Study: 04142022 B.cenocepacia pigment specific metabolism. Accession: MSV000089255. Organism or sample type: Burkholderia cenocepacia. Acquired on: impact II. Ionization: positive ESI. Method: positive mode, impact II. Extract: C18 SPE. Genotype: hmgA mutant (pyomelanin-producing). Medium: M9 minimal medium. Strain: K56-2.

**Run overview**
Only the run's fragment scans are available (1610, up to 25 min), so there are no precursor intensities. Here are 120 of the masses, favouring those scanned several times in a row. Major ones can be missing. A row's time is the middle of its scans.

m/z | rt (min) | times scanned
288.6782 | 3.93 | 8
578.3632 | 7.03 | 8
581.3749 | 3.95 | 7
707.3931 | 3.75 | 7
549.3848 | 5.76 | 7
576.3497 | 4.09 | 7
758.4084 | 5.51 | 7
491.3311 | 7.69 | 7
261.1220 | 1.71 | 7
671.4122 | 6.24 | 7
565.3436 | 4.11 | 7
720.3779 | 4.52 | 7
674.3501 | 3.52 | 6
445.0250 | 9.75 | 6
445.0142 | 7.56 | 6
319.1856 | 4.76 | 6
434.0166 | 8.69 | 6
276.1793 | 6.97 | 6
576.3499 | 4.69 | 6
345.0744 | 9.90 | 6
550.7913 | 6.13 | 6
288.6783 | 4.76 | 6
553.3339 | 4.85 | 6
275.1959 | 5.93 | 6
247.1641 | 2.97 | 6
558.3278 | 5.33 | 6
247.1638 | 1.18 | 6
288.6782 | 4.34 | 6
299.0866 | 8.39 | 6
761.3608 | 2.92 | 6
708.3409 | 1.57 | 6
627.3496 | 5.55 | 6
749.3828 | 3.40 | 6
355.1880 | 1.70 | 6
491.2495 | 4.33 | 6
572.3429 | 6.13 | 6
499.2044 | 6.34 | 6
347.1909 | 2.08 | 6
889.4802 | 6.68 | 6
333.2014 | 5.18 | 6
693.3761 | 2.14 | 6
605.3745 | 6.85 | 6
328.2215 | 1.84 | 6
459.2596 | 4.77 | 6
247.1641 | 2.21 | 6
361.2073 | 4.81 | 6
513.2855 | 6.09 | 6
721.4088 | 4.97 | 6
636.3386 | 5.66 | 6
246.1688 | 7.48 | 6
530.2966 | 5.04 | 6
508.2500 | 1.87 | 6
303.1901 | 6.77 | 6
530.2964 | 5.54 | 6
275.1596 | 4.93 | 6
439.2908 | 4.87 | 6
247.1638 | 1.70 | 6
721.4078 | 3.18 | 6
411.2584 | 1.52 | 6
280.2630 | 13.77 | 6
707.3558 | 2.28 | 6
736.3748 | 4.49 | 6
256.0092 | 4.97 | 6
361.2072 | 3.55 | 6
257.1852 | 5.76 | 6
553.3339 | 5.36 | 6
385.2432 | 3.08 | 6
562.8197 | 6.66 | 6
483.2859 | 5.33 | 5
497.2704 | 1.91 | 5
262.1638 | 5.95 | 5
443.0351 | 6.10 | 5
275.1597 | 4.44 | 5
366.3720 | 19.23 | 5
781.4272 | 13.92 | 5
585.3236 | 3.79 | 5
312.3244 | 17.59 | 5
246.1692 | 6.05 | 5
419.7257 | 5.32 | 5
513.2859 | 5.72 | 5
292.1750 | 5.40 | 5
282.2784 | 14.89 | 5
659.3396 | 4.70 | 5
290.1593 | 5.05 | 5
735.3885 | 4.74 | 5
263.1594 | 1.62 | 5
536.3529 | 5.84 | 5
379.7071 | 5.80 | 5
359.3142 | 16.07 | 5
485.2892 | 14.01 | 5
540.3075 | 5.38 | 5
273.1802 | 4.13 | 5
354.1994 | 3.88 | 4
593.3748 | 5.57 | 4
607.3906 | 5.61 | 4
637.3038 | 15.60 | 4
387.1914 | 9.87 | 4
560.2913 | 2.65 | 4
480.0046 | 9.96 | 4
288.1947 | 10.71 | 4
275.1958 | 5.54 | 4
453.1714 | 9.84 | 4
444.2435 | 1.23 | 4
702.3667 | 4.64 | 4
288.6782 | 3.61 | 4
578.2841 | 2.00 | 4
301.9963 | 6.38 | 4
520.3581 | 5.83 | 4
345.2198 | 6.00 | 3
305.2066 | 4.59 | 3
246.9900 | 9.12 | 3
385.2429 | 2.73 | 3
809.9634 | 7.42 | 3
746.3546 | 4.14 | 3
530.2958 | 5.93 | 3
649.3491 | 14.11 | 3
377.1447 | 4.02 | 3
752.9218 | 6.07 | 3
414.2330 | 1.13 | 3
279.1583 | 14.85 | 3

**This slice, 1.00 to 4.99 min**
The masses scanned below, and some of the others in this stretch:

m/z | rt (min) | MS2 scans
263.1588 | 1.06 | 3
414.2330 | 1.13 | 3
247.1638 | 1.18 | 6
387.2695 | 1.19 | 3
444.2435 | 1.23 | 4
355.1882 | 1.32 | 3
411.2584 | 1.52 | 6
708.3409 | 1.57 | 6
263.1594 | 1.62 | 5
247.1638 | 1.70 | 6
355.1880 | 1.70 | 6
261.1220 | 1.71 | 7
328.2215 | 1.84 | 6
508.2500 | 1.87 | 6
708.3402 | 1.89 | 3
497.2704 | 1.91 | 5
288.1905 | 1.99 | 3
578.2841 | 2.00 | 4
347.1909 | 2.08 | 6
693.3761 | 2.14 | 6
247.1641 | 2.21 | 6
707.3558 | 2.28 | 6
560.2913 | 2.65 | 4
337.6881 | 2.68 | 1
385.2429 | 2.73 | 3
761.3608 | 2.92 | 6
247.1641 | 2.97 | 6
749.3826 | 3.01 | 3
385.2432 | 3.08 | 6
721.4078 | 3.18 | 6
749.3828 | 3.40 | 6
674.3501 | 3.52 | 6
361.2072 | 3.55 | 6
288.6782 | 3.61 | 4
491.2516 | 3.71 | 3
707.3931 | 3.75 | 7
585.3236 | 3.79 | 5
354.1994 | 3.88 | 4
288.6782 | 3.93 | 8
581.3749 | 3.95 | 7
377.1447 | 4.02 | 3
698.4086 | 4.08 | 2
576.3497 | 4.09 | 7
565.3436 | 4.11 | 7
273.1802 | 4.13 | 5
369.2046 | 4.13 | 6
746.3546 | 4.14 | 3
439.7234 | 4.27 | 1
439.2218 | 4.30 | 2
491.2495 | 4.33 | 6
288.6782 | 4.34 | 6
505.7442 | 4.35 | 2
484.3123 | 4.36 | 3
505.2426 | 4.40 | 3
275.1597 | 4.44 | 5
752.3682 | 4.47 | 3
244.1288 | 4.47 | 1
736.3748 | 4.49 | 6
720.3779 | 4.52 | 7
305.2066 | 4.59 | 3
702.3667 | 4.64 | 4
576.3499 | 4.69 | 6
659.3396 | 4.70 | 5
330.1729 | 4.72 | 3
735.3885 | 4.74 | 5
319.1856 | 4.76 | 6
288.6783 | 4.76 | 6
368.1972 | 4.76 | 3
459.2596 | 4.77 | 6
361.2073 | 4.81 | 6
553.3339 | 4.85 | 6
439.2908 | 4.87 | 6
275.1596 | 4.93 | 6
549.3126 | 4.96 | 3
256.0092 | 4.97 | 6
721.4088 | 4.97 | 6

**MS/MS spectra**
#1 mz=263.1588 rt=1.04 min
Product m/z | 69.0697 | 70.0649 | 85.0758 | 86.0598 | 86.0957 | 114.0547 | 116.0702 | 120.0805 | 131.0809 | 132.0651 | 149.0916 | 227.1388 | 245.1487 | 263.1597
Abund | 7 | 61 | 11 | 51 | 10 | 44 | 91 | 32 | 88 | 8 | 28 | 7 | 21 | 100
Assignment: Likely formula C11H22N2O5 ([M+H]+, ion C11H23N2O5+). Confidence 0.99.
Peak assignments:
69.0697 C5H9+
70.0649 C4H8N+
85.0758 C4H9N2+
86.0598 C4H8NO+
86.0957 C5H12N+
114.0547 C5H8NO2+
116.0702 C5H10NO2+
120.0805 C8H10N+
131.0809 C5H11N2O2+
132.0651 C5H10NO3+
149.0916 C5H13N2O3+
227.1388 C11H19N2O3+
245.1487 C11H21N2O4+
263.1597 precursor

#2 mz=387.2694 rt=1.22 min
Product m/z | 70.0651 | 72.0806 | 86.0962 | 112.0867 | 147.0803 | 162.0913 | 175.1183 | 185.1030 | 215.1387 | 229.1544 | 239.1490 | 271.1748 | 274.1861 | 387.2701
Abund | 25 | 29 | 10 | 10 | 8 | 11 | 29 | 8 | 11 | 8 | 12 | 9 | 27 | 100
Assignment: Likely formula C17H34N6O4 ([M+H]+, ion C17H35N6O4+). Confidence 0.93.
Peak assignments:
70.0651 C4H8N+
72.0806 C4H10N+
86.0962 C5H12N+
112.0867 C5H10N3+
147.0803 C10H11O+
162.0913 C10H12NO+
175.1183 C6H15N4O2+
185.1030 C7H13N4O2+
215.1387 C10H19N2O3+
229.1544 C11H21N2O3+
239.1490 C11H19N4O2+
274.1861 C11H24N5O3+
387.2701 precursor
Ranked candidates for C17H34N6O4 [M+H]+:
0.10 Val-Arg-Ile, CCC(C)C(NC(=O)C(CCCN=C(N)N)NC(=O)C(N)C(C)C)C(=O)O
0.09 Val-Arg-Leu, CC(C)CC(NC(=O)C(CCCN=C(N)N)NC(=O)C(N)C(C)C)C(=O)O
0.81 none of these

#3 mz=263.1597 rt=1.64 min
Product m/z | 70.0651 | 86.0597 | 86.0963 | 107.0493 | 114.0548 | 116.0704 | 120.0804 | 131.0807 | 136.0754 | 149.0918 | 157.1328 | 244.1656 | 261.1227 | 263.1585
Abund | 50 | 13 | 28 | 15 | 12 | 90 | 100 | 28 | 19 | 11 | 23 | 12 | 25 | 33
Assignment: Likely formula C11H22N2O5 ([M+H]+, ion C11H23N2O5+). Confidence 0.96.
Peak assignments:
70.0651 C4H8N+
86.0597 C4H8NO+
86.0963 C5H12N+
107.0493 C7H7O+
114.0548 C5H8NO2+
116.0704 C5H10NO2+
120.0804 C8H10N+
131.0807 C5H11N2O2+
136.0754 C8H10NO+
149.0918 C5H13N2O3+
157.1328 C8H17N2O+
263.1585 precursor

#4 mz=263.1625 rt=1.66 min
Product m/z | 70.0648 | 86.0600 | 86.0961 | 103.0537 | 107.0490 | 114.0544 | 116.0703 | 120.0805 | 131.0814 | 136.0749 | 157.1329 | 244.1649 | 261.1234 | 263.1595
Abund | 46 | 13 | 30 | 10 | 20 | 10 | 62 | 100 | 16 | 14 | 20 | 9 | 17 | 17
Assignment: Low-mass fragments fit 107.0490 C7H7O+, 103.0537 C8H7+, 86.0961 C5H12N+, 86.0600 C4H8NO+, 70.0648 C4H8N+. Possible markers: 86.0961 (leucine or isoleucine immonium), 70.0648 (proline immonium).

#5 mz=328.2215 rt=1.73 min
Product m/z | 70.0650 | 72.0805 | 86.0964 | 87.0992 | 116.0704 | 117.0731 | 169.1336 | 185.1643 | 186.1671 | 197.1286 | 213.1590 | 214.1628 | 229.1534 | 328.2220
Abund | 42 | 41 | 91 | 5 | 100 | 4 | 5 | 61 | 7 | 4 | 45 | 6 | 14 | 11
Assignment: Composition C16H30N3O4+; not identified further. May be an in-source fragment. Confidence 1.00.
Peak assignments:
70.0650 C4H8N+
72.0805 C4H10N+
86.0964 C5H12N+
116.0704 C5H10NO2+
169.1336 C9H17N2O+
185.1643 C10H21N2O+
197.1286 C10H17N2O2+
213.1590 C11H21N2O2+
229.1534 C11H21N2O3+
328.2220 precursor

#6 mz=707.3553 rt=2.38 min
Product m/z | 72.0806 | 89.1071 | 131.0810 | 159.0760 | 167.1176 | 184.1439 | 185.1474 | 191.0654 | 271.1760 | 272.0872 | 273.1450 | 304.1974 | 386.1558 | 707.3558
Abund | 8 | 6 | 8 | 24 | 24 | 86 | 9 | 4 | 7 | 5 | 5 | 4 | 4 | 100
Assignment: Formula C38H43FN10O3 ([M+H]+), rings plus double bonds: 22. No structure assigned.
Peak assignments:
72.0806 C4H10N+
89.1071 C4H13N2+
131.0810 C5H11N2O2+
159.0760 C6H11N2O3+
167.1176 C9H15N2O+
184.1439 C9H18N3O+
271.1760 C12H23N4O3+
272.0872 C19H11FN+
273.1450 C13H17N6O+
386.1558 C25H21FNO2+
707.3558 precursor

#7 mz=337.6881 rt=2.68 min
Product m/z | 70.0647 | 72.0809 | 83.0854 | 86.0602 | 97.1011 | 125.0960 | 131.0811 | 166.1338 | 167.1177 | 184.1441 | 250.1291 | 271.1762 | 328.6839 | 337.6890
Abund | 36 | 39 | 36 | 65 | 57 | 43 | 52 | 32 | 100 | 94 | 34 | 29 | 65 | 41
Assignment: Low-mass fragments fit 131.0811 C5H11N2O2+, 125.0960 C8H13O+, 97.1011 C7H13+, 86.0602 C4H8NO+, 83.0854 C6H11+, 72.0809 C4H10N+, 70.0647 C4H8N+. Possible markers: 70.0647 (proline immonium).

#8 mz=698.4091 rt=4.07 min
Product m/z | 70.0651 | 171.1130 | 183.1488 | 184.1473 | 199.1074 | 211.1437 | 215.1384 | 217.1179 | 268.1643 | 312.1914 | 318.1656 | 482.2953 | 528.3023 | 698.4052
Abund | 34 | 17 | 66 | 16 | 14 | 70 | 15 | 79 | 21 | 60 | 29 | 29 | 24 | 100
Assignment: Likely formula C32H55N7O10 ([M+H]+, ion C32H56N7O10+). Confidence 0.97.
Peak assignments:
70.0651 C4H8N+
171.1130 C8H15N2O2+
183.1488 C10H19N2O+
199.1074 C9H15N2O3+
211.1437 C11H19N2O2+
215.1384 C10H19N2O3+
217.1179 C9H17N2O4+
268.1643 C13H22N3O3+
528.3023 C24H42N5O8+
698.4052 precursor

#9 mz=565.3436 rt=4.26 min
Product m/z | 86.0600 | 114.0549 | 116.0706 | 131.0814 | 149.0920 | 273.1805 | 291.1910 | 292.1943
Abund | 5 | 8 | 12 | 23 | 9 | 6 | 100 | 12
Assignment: Low-mass fragments fit 149.0920 C5H13N2O3+, 131.0814 C5H11N2O2+, 116.0706 C5H10NO2+, 114.0549 C5H8NO2+, 86.0600 C4H8NO+. Ranked ion formulas (unconfirmed): C28H50N2NaO8+, score 0.36.

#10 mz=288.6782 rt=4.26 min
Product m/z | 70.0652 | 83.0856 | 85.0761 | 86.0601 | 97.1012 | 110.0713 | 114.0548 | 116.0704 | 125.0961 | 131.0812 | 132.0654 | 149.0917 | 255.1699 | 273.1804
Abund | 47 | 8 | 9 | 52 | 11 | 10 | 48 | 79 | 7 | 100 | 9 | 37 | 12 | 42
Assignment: Low-mass fragments fit 86.0601 C4H8NO+, 85.0761 C4H9N2+, 83.0856 C6H11+, 70.0652 C4H8N+. Possible markers: 70.0652 (proline immonium).

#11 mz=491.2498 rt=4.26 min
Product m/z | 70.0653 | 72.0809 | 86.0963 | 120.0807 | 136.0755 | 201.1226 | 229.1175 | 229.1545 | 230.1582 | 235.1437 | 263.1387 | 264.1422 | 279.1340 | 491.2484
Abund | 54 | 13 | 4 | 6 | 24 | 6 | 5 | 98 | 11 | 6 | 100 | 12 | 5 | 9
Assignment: Likely formula C24H34N4O7 ([M+H]+, ion C24H35N4O7+). Confidence 0.89.
Peak assignments:
70.0653 C4H8N+
72.0809 C4H10N+
86.0963 C5H12N+
120.0807 C8H10N+
136.0755 C8H10NO+
201.1226 C9H17N2O3+
229.1175 C10H17N2O4+
229.1545 C11H21N2O3+
235.1437 C13H19N2O2+
263.1387 C14H19N2O3+
279.1340 C14H19N2O4+
491.2484 precursor
Ranked candidates for C24H34N4O7 [M+H]+:
0.10 CC(C)C(NC(=O)C(N)CCC(=O)O)C(=O)N1CCCC1C(=O)NC(Cc1ccccc1)C(=O)O (in silico)
0.05 CCC(C)C(NC(=O)C(N)CC(=O)O)C(=O)N1CCCC1C(=O)NC(Cc1ccccc1)C(=O)O
0.04 CC(C)C(N)C(=O)NC(CCC(=O)O)C(=O)N1CCCC1C(=O)NC(Cc1ccccc1)C(=O)O (in silico)
0.81 none of these

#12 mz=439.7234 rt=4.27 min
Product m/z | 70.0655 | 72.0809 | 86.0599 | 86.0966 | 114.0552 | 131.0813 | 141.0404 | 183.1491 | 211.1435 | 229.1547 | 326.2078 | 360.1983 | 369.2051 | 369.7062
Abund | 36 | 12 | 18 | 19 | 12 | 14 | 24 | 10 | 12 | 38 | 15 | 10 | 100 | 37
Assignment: Low-mass fragments fit 131.0813 C5H11N2O2+, 114.0552 C5H8NO2+, 86.0966 C5H12N+, 86.0599 C4H8NO+, 72.0809 C4H10N+, 70.0655 C4H8N+. Possible markers: 86.0966 (leucine or isoleucine immonium), 70.0655 (proline immonium).

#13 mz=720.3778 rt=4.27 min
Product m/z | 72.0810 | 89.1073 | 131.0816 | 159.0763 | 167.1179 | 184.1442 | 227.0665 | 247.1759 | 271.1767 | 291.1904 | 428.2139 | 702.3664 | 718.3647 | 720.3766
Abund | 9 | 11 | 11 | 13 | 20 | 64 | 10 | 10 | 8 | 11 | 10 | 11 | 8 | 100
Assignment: Losses from the precursor: H2O to 702.3664. Low-mass fragments fit 167.1179 C9H15N2O+, 159.0763 C6H11N2O3+, 131.0816 C5H11N2O2+, 89.1073 C4H13N2+, 72.0810 C4H10N+. Ranked ion formulas (unconfirmed): C39H54N5O6S+, score 0.09.

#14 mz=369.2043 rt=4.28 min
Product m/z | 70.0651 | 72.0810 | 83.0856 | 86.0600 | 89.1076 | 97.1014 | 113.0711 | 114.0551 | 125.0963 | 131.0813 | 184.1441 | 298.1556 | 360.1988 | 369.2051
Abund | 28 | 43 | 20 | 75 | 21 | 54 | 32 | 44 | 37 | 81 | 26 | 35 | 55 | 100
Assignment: Low-mass fragments fit 131.0813 C5H11N2O2+, 125.0963 C8H13O+, 114.0551 C5H8NO2+, 113.0711 C5H9N2O+, 97.1014 C7H13+, 89.1076 C4H13N2+, 86.0600 C4H8NO+, 83.0856 C6H11+, 72.0810 C4H10N+, 70.0651 C4H8N+. Possible markers: 70.0651 (proline immonium).

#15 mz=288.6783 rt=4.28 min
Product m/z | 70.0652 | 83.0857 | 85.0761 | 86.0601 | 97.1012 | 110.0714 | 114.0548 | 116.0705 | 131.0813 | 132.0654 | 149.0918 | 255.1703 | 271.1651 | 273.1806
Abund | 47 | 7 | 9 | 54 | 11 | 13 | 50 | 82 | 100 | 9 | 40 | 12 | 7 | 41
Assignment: Low-mass fragments fit 86.0601 C4H8NO+, 85.0761 C4H9N2+, 83.0857 C6H11+, 70.0652 C4H8N+. Possible markers: 70.0652 (proline immonium).

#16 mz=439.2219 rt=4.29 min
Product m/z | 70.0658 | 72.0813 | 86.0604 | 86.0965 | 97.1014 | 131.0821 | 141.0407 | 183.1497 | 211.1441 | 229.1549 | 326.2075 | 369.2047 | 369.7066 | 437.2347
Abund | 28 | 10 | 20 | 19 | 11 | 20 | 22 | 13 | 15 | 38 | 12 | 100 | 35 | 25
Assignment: Low-mass fragments fit 97.1014 C7H13+, 86.0965 C5H12N+, 86.0604 C4H8NO+, 72.0813 C4H10N+, 70.0658 C4H8N+. Possible markers: 86.0965 (leucine or isoleucine immonium), 70.0658 (proline immonium).

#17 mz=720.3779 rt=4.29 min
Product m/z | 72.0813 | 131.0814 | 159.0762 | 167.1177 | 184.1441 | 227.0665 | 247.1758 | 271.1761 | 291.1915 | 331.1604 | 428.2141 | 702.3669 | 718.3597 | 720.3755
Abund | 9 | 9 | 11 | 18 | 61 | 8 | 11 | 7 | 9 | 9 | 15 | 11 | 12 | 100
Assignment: Losses from the precursor: H2O to 702.3669. Low-mass fragments fit 167.1177 C9H15N2O+, 159.0762 C6H11N2O3+, 131.0814 C5H11N2O2+, 72.0813 C4H10N+.

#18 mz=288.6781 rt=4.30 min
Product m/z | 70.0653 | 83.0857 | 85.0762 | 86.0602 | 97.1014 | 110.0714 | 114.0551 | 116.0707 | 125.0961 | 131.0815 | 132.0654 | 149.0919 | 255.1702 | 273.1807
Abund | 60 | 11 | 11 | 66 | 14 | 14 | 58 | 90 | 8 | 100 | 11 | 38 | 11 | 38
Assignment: Low-mass fragments fit 86.0602 C4H8NO+, 85.0762 C4H9N2+, 83.0857 C6H11+, 70.0653 C4H8N+. Possible markers: 70.0653 (proline immonium).

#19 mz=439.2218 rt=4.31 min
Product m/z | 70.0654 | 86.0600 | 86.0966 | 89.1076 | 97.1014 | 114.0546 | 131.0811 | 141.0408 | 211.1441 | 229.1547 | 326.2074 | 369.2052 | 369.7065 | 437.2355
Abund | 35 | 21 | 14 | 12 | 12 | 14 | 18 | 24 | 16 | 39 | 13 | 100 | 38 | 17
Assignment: Low-mass fragments fit 131.0811 C5H11N2O2+, 114.0546 C5H8NO2+, 97.1014 C7H13+, 89.1076 C4H13N2+, 86.0966 C5H12N+, 86.0600 C4H8NO+, 70.0654 C4H8N+. Possible markers: 70.0654 (proline immonium).

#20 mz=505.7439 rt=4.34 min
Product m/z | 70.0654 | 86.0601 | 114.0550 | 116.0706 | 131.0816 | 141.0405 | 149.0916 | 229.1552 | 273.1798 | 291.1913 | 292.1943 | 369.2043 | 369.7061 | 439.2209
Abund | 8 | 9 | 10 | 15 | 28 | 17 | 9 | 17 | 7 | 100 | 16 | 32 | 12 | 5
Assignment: Low-mass fragments fit 149.0916 C5H13N2O3+, 131.0816 C5H11N2O2+, 116.0706 C5H10NO2+, 114.0550 C5H8NO2+, 86.0601 C4H8NO+, 70.0654 C4H8N+.

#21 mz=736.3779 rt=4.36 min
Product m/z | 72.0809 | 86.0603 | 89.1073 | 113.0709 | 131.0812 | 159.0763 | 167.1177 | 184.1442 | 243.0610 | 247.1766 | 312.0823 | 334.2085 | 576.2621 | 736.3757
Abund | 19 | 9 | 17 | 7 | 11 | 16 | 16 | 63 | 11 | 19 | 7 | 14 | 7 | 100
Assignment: Low-mass fragments fit 167.1177 C9H15N2O+, 159.0763 C6H11N2O3+, 131.0812 C5H11N2O2+, 113.0709 C5H9N2O+, 89.1073 C4H13N2+, 86.0603 C4H8NO+, 72.0809 C4H10N+. Ranked ion formulas (unconfirmed): C38H55N3NaO10+, score 0.17.

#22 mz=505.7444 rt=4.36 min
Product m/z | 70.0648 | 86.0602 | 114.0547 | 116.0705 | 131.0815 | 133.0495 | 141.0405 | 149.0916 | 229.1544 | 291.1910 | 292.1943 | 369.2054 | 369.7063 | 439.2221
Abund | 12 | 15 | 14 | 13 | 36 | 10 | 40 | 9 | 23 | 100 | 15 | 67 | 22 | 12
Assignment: Low-mass fragments fit 149.0916 C5H13N2O3+, 133.0495 C5H9O4+, 131.0815 C5H11N2O2+, 116.0705 C5H10NO2+, 114.0547 C5H8NO2+, 86.0602 C4H8NO+, 70.0648 C4H8N+.

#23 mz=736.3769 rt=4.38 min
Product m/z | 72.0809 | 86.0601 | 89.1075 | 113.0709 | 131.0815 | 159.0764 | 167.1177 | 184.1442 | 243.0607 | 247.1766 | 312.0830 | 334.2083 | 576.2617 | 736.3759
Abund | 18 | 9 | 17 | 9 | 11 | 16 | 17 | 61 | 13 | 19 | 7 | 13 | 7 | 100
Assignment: Low-mass fragments fit 167.1177 C9H15N2O+, 159.0764 C6H11N2O3+, 131.0815 C5H11N2O2+, 113.0709 C5H9N2O+, 89.1075 C4H13N2+, 86.0601 C4H8NO+, 72.0809 C4H10N+.

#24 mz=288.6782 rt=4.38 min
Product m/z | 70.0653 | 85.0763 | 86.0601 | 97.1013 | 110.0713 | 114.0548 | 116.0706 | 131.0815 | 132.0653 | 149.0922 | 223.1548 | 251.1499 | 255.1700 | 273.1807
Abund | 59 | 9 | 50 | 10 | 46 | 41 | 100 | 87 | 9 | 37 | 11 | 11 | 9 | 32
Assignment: Low-mass fragments fit 86.0601 C4H8NO+, 85.0763 C4H9N2+, 70.0653 C4H8N+. Possible markers: 70.0653 (proline immonium).

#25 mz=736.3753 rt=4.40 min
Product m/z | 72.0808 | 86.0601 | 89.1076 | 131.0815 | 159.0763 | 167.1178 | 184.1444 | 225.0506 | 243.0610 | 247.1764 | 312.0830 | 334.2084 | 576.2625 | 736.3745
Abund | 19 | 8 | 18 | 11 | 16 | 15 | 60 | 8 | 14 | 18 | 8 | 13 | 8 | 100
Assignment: Low-mass fragments fit 167.1178 C9H15N2O+, 159.0763 C6H11N2O3+, 131.0815 C5H11N2O2+, 89.1076 C4H13N2+, 86.0601 C4H8NO+, 72.0808 C4H10N+.

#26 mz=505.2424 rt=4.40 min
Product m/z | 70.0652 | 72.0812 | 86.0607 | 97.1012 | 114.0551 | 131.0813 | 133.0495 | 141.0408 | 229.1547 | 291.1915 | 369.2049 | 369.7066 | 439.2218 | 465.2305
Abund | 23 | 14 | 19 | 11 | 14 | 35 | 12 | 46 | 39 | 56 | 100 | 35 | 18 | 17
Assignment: Low-mass fragments fit 133.0495 C5H9O4+, 131.0813 C5H11N2O2+, 114.0551 C5H8NO2+, 97.1012 C7H13+, 86.0607 C4H8NO+, 72.0812 C4H10N+, 70.0652 C4H8N+. Possible markers: 70.0652 (proline immonium).

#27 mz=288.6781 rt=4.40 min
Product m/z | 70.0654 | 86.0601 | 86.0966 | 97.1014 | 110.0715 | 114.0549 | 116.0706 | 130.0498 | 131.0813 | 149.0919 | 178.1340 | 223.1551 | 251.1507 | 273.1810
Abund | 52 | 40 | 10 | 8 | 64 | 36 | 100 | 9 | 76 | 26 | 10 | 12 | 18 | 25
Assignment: Low-mass fragments fit 86.0966 C5H12N+, 86.0601 C4H8NO+, 70.0654 C4H8N+. Possible markers: 70.0654 (proline immonium).

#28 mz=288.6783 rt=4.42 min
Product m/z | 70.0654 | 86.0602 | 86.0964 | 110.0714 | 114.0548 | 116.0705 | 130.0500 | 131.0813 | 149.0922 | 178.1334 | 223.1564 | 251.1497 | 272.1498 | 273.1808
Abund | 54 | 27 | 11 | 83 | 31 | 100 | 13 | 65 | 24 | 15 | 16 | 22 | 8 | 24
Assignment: Low-mass fragments fit 86.0964 C5H12N+, 86.0602 C4H8NO+, 70.0654 C4H8N+. Possible markers: 70.0654 (proline immonium).

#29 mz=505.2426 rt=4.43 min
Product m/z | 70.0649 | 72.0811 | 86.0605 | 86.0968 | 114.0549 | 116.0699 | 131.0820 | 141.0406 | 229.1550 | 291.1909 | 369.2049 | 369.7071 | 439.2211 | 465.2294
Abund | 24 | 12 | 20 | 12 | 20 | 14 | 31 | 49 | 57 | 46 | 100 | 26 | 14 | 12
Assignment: Low-mass fragments fit 116.0699 C5H10NO2+, 114.0549 C5H8NO2+, 86.0968 C5H12N+, 86.0605 C4H8NO+, 72.0811 C4H10N+, 70.0649 C4H8N+. Possible markers: 70.0649 (proline immonium).

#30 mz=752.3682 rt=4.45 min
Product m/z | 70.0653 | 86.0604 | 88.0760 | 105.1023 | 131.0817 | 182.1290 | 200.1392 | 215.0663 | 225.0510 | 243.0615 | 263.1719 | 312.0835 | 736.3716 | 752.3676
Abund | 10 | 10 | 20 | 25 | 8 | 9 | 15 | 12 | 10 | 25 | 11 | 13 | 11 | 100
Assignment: Low-mass fragments fit 131.0817 C5H11N2O2+, 105.1023 C4H13N2O+, 88.0760 C4H10NO+, 86.0604 C4H8NO+, 70.0653 C4H8N+. Possible markers: 70.0653 (proline immonium).

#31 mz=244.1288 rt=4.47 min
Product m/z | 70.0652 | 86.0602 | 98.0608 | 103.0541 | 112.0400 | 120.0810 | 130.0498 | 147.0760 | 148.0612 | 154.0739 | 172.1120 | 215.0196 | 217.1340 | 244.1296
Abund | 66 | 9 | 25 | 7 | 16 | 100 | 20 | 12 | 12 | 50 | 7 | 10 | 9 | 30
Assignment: Composition C10H18N3O4+; not identified further. May be an in-source fragment. Confidence 0.92.
Peak assignments:
70.0652 C4H8N+
86.0602 C4H8NO+
98.0608 C5H8NO+
103.0541 C8H7+
112.0400 C5H6NO2+
120.0810 C8H10N+
130.0498 C5H8NO3+
147.0760 C5H11N2O3+
148.0612 C5H10NO4+
154.0739 C7H10N2O2+•
244.1296 precursor

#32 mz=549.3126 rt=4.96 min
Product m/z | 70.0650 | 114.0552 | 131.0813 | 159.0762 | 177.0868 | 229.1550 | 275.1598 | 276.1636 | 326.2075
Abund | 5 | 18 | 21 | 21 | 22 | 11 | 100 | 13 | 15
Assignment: The ion at 275.1598 would be the monomer if this is a proton-bound dimer. Low-mass fragments fit 159.0762 C6H11N2O3+, 131.0813 C5H11N2O2+, 114.0552 C5H8NO2+.

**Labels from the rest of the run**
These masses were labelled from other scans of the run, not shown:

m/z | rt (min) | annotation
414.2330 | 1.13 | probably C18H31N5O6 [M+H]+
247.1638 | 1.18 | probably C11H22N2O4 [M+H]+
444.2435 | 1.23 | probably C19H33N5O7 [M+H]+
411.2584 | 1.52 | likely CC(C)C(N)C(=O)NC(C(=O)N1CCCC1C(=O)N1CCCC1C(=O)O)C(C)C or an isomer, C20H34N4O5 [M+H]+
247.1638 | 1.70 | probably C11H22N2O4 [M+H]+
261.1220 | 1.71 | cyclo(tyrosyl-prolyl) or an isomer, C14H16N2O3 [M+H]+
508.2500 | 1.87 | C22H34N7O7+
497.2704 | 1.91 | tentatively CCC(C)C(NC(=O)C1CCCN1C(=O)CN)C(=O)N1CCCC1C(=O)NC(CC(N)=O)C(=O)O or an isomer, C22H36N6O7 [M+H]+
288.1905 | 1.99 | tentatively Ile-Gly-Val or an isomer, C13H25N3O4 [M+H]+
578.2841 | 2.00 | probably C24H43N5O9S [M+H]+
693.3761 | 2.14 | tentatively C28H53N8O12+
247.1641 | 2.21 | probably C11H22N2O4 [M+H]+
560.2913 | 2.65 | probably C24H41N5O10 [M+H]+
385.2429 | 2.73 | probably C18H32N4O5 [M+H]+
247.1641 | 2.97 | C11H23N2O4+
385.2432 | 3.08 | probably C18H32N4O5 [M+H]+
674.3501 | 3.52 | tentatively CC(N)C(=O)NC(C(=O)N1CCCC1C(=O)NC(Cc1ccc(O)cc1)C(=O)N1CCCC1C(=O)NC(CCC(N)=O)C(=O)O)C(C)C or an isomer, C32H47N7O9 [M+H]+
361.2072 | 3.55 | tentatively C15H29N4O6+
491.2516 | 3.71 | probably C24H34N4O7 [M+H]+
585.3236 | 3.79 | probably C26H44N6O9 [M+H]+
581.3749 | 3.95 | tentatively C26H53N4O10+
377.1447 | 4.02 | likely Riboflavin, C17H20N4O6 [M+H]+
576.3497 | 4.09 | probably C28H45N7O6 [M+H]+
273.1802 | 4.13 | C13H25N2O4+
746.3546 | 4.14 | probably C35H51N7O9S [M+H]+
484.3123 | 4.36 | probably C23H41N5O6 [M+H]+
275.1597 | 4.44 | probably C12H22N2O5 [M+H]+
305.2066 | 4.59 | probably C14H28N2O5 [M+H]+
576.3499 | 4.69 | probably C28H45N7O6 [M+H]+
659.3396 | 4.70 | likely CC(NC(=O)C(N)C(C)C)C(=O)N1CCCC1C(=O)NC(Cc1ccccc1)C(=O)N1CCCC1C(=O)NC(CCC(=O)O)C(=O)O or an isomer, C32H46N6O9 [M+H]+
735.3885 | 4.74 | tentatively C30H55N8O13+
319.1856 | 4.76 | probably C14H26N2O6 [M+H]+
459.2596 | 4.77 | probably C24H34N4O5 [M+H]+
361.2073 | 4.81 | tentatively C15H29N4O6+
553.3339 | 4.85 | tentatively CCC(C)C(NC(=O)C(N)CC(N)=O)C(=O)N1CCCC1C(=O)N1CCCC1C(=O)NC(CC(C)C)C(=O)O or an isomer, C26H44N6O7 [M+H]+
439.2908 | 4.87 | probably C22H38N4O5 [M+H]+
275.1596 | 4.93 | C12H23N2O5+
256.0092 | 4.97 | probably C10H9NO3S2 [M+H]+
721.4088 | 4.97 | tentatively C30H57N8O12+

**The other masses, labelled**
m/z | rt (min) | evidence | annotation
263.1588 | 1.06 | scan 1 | probably C11H22N2O5 [M+H]+
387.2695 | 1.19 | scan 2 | probably C17H34N6O4 [M+H]+
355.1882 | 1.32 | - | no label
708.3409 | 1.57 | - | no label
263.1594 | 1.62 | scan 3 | probably C11H22N2O5 [M+H]+
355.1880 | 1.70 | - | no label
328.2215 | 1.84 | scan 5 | C16H30N3O4+
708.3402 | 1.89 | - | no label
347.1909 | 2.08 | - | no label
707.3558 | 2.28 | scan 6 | probably C38H43FN10O3 [M+H]+
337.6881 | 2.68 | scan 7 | no label
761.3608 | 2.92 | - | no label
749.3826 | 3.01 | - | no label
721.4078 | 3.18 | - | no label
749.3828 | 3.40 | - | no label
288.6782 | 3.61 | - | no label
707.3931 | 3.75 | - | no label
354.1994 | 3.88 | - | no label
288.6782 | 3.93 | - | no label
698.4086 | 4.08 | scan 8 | probably C32H55N7O10 [M+H]+
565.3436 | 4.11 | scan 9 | no label
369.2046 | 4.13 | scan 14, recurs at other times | no label (perhaps background, or a peak's tail)
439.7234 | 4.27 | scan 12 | no label
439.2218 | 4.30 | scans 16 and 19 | no label
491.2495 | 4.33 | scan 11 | probably C24H34N4O7 [M+H]+
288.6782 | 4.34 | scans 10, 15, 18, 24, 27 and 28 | no label
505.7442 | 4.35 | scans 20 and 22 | no label
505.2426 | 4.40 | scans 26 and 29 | no label
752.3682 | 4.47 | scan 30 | no label
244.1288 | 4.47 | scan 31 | probably C10H18N3O4+
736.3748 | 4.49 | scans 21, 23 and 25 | no label
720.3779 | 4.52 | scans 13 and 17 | no label
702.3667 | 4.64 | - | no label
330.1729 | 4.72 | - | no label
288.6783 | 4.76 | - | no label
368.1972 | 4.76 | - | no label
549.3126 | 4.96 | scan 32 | no label